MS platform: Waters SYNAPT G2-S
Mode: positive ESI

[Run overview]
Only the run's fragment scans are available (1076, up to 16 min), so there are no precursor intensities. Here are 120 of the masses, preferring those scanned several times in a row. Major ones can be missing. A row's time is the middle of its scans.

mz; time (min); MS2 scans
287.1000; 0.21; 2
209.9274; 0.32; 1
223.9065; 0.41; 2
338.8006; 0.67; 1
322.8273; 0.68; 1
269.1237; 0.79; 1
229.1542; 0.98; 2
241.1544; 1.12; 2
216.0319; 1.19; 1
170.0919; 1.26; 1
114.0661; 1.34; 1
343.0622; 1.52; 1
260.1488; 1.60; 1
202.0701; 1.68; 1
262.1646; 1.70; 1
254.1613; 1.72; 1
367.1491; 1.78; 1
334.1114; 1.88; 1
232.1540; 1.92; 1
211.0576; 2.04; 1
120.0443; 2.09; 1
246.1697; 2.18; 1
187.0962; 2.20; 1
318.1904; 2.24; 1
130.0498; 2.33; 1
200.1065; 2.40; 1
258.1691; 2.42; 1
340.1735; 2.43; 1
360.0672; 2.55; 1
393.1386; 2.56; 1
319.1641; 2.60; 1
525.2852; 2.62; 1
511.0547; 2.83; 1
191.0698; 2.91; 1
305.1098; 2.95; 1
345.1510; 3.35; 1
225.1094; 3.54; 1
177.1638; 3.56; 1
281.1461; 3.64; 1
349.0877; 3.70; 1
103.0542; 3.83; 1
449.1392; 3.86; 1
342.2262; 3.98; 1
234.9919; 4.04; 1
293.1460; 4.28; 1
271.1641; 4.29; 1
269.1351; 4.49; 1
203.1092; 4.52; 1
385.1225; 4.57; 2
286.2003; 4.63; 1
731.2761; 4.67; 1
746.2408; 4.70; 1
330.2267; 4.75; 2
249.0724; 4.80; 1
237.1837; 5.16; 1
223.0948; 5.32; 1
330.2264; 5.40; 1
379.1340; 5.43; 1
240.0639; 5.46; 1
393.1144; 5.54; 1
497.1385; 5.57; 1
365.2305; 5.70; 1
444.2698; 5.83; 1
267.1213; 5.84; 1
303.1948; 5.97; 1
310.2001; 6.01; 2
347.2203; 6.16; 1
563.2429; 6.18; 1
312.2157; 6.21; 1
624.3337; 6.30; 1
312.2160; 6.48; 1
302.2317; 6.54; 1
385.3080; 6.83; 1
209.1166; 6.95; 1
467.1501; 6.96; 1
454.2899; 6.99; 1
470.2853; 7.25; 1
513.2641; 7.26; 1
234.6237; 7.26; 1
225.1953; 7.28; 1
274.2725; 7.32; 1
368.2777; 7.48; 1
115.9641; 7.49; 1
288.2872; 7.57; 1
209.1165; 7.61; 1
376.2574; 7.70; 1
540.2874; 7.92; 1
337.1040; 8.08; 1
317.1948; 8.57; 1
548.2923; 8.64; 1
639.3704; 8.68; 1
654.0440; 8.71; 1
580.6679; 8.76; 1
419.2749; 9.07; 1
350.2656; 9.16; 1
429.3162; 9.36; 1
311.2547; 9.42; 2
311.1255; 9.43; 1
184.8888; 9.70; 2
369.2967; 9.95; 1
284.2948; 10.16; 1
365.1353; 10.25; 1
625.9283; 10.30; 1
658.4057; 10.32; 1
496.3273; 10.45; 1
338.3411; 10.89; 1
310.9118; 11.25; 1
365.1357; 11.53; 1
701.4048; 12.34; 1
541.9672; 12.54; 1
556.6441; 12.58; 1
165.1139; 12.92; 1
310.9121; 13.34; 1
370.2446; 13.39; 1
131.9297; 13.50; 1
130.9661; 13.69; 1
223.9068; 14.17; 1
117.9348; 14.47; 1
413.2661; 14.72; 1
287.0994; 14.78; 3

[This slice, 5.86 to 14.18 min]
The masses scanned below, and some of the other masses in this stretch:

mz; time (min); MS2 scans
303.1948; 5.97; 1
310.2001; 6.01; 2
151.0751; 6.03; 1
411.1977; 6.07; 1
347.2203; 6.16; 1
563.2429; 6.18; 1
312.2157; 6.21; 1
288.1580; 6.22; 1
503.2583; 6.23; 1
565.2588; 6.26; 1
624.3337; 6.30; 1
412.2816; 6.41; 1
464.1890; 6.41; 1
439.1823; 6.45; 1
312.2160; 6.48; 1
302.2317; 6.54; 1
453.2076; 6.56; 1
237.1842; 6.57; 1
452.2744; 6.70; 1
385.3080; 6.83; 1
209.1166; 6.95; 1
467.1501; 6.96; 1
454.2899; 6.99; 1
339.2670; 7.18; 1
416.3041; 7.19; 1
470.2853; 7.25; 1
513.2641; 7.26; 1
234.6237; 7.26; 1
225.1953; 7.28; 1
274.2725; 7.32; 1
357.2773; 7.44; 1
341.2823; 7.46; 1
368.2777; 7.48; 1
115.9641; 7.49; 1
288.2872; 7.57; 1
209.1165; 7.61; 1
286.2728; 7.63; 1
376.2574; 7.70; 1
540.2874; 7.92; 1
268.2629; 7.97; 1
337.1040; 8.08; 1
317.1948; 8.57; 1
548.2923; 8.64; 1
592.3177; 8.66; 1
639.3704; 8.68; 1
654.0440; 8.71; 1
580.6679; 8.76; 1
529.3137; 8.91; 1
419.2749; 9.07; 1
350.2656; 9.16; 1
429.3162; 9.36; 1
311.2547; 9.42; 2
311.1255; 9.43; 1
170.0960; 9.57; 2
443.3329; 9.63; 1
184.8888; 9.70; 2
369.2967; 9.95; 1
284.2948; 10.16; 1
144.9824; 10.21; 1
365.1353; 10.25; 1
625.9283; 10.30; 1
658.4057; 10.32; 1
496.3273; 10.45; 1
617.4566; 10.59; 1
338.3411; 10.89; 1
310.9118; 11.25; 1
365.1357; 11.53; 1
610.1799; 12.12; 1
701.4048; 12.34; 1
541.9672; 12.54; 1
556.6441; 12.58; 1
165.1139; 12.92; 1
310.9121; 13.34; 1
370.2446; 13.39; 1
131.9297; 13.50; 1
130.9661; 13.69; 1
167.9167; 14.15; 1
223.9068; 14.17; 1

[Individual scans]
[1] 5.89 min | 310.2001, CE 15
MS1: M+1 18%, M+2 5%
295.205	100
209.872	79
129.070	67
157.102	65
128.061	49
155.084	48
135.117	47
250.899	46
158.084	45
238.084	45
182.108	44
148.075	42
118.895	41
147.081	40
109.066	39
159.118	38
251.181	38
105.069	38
Tentative composition C17H28NO4+. A better scan would help confirm this. Much of the strong signal is not assigned to this ion.

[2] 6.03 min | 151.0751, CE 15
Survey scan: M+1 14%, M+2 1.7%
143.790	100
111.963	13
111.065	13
Tentative composition C9H11O2+. Possibly formed in the source. Much of the strong signal is not assigned to this ion.

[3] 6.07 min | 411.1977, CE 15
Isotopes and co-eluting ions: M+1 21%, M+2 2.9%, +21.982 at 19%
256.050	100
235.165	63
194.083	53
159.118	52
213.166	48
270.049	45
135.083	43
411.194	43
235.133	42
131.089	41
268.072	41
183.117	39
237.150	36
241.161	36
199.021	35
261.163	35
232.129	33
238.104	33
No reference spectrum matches. No formula scored well. Neutral losses: C6H8O6 to 235.165. By mass alone: 159.118 C12H15+.

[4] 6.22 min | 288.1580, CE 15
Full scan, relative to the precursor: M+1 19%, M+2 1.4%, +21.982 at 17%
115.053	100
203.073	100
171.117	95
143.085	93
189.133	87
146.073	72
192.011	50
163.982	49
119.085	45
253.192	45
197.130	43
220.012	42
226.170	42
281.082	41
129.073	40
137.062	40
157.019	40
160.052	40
Tentative composition C17H22NO3+. Much of the strong signal is not assigned to this ion.

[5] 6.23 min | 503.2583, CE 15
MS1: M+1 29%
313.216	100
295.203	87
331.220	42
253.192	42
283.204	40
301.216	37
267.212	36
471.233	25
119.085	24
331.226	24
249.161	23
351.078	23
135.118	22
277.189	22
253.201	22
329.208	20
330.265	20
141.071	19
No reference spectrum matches. No formula scored well. Neutral losses: CH4O to 471.233. By mass alone: 135.118 C10H15+, 119.085 C9H11+.

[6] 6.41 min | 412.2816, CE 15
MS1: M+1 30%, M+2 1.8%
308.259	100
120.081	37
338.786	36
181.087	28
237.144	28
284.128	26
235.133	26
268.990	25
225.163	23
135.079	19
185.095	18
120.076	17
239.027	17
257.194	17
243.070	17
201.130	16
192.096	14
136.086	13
Tentative composition C26H38NO3+. A better scan would help confirm this. Much of the strong signal is not assigned to this ion.

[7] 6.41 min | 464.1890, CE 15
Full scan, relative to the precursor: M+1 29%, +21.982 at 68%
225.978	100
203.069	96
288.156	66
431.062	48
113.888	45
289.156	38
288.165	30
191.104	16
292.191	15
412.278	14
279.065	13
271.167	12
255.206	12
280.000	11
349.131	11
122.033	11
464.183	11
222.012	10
Composition C23H30NO9+; not identified further. A better scan would help confirm this. Much of the strong signal is not assigned to this ion.

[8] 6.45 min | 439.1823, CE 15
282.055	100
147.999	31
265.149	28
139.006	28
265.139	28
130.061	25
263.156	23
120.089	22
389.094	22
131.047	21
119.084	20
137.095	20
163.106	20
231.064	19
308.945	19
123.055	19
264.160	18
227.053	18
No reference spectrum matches. No formula scored well. The spectrum may be mixed.

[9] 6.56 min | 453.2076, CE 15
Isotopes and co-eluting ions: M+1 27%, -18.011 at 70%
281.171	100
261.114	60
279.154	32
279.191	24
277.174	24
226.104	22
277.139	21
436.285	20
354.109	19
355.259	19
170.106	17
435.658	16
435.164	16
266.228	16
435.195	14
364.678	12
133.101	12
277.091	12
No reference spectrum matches. Ranked ion formulas (unconfirmed): C18H33N2O11+ 0.27. Neutral losses: C6H8O6 to 277.174.

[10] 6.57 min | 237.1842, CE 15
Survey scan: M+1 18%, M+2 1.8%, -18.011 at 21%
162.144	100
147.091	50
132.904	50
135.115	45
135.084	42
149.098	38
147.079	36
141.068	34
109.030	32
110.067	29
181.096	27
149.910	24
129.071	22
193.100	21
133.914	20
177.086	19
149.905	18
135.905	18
Tentative composition C15H25O2+. Much of the strong signal is not assigned to this ion.

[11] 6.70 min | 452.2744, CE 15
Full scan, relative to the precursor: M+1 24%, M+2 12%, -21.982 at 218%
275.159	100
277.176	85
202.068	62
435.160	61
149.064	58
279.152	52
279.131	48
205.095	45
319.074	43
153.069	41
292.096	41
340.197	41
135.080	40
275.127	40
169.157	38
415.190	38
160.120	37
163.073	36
Tentative composition C26H39NNaO4+. Another ion of the same compound would help confirm this. Much of the strong signal is not assigned to this ion.

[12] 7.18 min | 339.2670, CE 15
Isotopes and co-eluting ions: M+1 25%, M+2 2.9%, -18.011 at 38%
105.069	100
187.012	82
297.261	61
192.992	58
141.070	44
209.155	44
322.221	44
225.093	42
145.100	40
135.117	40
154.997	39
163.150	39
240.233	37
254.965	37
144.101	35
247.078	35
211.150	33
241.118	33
Composition C24H35O+; not identified further. Possibly formed in the source. Much of the strong signal is not assigned to this ion.

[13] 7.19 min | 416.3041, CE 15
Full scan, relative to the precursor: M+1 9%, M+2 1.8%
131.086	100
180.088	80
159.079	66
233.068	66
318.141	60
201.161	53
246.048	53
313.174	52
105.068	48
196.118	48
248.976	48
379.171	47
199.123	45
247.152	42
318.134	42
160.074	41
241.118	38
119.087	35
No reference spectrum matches. No formula scored well. By mass alone: 131.086 C10H11+, 119.087 C9H11+.

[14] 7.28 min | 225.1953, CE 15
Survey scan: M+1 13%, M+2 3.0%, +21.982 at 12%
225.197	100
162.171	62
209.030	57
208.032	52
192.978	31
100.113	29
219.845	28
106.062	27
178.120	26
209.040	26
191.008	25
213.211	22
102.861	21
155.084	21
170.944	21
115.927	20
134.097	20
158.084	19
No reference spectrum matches. No formula scored well. By mass alone: 100.113 C6H14N+.

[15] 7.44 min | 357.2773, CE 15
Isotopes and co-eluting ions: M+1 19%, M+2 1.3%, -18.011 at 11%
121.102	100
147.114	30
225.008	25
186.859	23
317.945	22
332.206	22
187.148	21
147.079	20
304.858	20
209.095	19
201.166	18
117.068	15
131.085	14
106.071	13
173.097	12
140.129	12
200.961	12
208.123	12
Composition C24H37O2+; not identified further. A better scan would help confirm this. Much of the strong signal is not assigned to this ion.

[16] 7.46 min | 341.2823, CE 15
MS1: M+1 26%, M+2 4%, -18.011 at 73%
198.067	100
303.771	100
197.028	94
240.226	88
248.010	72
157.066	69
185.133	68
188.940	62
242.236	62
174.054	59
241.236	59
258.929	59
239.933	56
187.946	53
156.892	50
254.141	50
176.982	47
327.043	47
Tentative composition C24H37O+. Possibly formed in the source. Much of the strong signal is not assigned to this ion.

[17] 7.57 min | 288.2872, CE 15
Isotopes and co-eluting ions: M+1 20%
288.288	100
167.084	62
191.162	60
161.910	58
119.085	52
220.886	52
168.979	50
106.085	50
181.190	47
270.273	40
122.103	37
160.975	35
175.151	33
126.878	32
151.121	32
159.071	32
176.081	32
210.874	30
Tentative composition C17H38NO2+. A better scan would help confirm this. Much of the strong signal is not assigned to this ion.

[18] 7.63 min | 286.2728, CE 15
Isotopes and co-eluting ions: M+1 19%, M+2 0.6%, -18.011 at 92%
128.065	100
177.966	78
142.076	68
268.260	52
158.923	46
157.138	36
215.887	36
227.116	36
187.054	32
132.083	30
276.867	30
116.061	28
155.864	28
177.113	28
Tentative composition C17H36NO2+. A better scan would help confirm this. Much of the strong signal is not assigned to this ion.

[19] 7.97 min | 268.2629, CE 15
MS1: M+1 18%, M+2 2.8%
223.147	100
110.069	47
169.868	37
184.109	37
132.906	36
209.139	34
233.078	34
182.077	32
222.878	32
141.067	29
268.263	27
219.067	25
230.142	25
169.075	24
Tentative composition C17H34NO+. Possibly formed in the source. Much of the strong signal is not assigned to this ion.

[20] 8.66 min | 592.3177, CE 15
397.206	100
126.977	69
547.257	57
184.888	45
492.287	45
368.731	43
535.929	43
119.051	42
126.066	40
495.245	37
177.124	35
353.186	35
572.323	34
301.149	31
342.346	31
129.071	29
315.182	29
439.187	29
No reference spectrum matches. No formula scored well. Neutral losses: C2H7N to 547.257. By mass alone: 129.071 C10H9+. The spectrum may be mixed.

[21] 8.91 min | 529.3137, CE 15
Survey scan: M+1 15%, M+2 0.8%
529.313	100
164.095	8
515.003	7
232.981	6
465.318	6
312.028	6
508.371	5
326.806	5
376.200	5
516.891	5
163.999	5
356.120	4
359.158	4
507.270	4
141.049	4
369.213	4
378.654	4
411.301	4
Tentative composition C29H46NaO7+. Another ion of the same compound would help confirm this.

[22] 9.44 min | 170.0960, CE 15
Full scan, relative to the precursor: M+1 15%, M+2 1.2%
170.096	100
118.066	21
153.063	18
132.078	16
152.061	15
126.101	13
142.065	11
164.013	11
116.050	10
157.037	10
Tentative composition C12H12N+.

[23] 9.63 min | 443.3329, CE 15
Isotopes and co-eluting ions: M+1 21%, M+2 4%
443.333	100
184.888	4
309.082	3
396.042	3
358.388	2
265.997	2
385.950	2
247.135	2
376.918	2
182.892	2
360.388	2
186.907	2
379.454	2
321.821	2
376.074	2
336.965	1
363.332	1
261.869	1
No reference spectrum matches. No formula scored well.

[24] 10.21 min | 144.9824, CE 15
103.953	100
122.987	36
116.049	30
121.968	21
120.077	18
Tentative composition C5H2N2NaS+. Much of the strong signal is not assigned to this ion. The spectrum may be mixed.

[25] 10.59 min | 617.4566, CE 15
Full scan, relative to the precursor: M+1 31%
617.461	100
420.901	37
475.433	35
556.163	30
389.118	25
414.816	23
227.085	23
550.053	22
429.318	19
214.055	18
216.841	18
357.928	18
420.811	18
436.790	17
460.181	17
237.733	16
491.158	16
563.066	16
Tentative composition C32H66NaO9+. Another ion of the same compound would help confirm this. Much of the strong signal is not assigned to this ion.

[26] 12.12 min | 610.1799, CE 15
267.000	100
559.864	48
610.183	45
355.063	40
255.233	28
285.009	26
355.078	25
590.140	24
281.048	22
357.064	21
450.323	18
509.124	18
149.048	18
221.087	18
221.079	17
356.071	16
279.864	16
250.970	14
Reads as siloxane background ion. A better scan would help confirm this. Estimated probability 0.93. The spectrum may be mixed.

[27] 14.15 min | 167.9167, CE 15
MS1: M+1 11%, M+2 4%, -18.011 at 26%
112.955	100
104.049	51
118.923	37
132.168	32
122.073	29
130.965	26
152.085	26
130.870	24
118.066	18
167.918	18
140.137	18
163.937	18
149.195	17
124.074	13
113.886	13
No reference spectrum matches. No formula scored well. Neutral losses: 3 H2O to 113.886.

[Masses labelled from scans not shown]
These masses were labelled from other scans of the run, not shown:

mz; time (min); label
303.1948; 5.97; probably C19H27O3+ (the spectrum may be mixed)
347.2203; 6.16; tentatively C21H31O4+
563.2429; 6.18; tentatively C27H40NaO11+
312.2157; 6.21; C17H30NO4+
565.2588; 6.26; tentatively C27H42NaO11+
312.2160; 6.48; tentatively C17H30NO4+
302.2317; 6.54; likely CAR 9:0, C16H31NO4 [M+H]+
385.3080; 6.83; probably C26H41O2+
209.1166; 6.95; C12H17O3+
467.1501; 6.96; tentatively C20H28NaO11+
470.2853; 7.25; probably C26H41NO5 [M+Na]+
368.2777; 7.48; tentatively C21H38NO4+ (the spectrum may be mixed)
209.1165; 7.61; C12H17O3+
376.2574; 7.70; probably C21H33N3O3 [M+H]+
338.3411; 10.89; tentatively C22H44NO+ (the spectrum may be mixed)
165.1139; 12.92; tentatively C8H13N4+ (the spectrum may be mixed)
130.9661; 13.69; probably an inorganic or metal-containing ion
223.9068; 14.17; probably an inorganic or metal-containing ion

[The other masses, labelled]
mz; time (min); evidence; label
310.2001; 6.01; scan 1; tentatively C17H28NO4+ (the spectrum may be mixed)
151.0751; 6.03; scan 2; tentatively C9H11O2+ (the spectrum may be mixed)
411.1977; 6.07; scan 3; unassigned
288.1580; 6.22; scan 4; tentatively C17H22NO3+ (the spectrum may be mixed)
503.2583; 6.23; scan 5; unassigned
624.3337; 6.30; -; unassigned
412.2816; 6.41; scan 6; tentatively C26H38NO3+ (the spectrum may be mixed)
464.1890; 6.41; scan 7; probably C23H30NO9+ (the spectrum may be mixed)
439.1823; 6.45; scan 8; unassigned
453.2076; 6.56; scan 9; unassigned
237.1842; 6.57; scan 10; tentatively C15H25O2+ (the spectrum may be mixed)
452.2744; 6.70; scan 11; tentatively C26H39NNaO4+ (the spectrum may be mixed)
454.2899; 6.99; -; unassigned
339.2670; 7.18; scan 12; probably C24H35O+ (the spectrum may be mixed)
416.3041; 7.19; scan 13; unassigned
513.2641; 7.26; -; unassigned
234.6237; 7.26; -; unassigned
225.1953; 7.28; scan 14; unassigned
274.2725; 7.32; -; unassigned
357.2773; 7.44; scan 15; probably C24H37O2+ (the spectrum may be mixed)
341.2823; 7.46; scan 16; tentatively C24H37O+ (the spectrum may be mixed)
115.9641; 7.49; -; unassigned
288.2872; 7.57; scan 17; tentatively C17H38NO2+ (the spectrum may be mixed)
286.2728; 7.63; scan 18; tentatively C17H36NO2+ (the spectrum may be mixed)
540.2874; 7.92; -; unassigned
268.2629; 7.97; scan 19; tentatively C17H34NO+ (the spectrum may be mixed)
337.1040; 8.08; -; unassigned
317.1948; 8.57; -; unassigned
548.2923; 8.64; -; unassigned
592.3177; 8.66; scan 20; unassigned
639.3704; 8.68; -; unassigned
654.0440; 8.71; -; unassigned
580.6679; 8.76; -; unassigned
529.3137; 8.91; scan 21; tentatively C29H46NaO7+, in a PEG-type series, so probably a contaminant
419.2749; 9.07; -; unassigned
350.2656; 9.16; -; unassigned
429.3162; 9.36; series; likely a PEG-type polymer or detergent, in a series with steps of C2H4O
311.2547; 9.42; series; likely a PEG-type polymer or detergent, in a series with steps of C2H4O
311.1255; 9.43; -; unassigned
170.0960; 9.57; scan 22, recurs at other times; tentatively C12H12N+ (perhaps background, or a peak's tail)
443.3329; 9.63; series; likely a PEG-type polymer or detergent, in a series with steps of C2H4O
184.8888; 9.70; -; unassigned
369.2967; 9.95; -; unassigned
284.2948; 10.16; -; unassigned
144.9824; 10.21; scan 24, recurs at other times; tentatively C5H2N2NaS+ (the spectrum may be mixed) (perhaps background, or a peak's tail)
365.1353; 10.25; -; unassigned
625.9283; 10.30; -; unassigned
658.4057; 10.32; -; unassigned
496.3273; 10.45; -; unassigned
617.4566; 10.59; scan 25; tentatively C32H66NaO9+ (the spectrum may be mixed)
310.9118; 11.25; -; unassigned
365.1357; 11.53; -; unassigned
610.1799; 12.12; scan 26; probably a siloxane background ion
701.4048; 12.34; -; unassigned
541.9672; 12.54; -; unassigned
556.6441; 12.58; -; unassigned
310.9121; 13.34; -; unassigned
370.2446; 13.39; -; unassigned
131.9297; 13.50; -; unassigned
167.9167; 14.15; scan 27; unassigned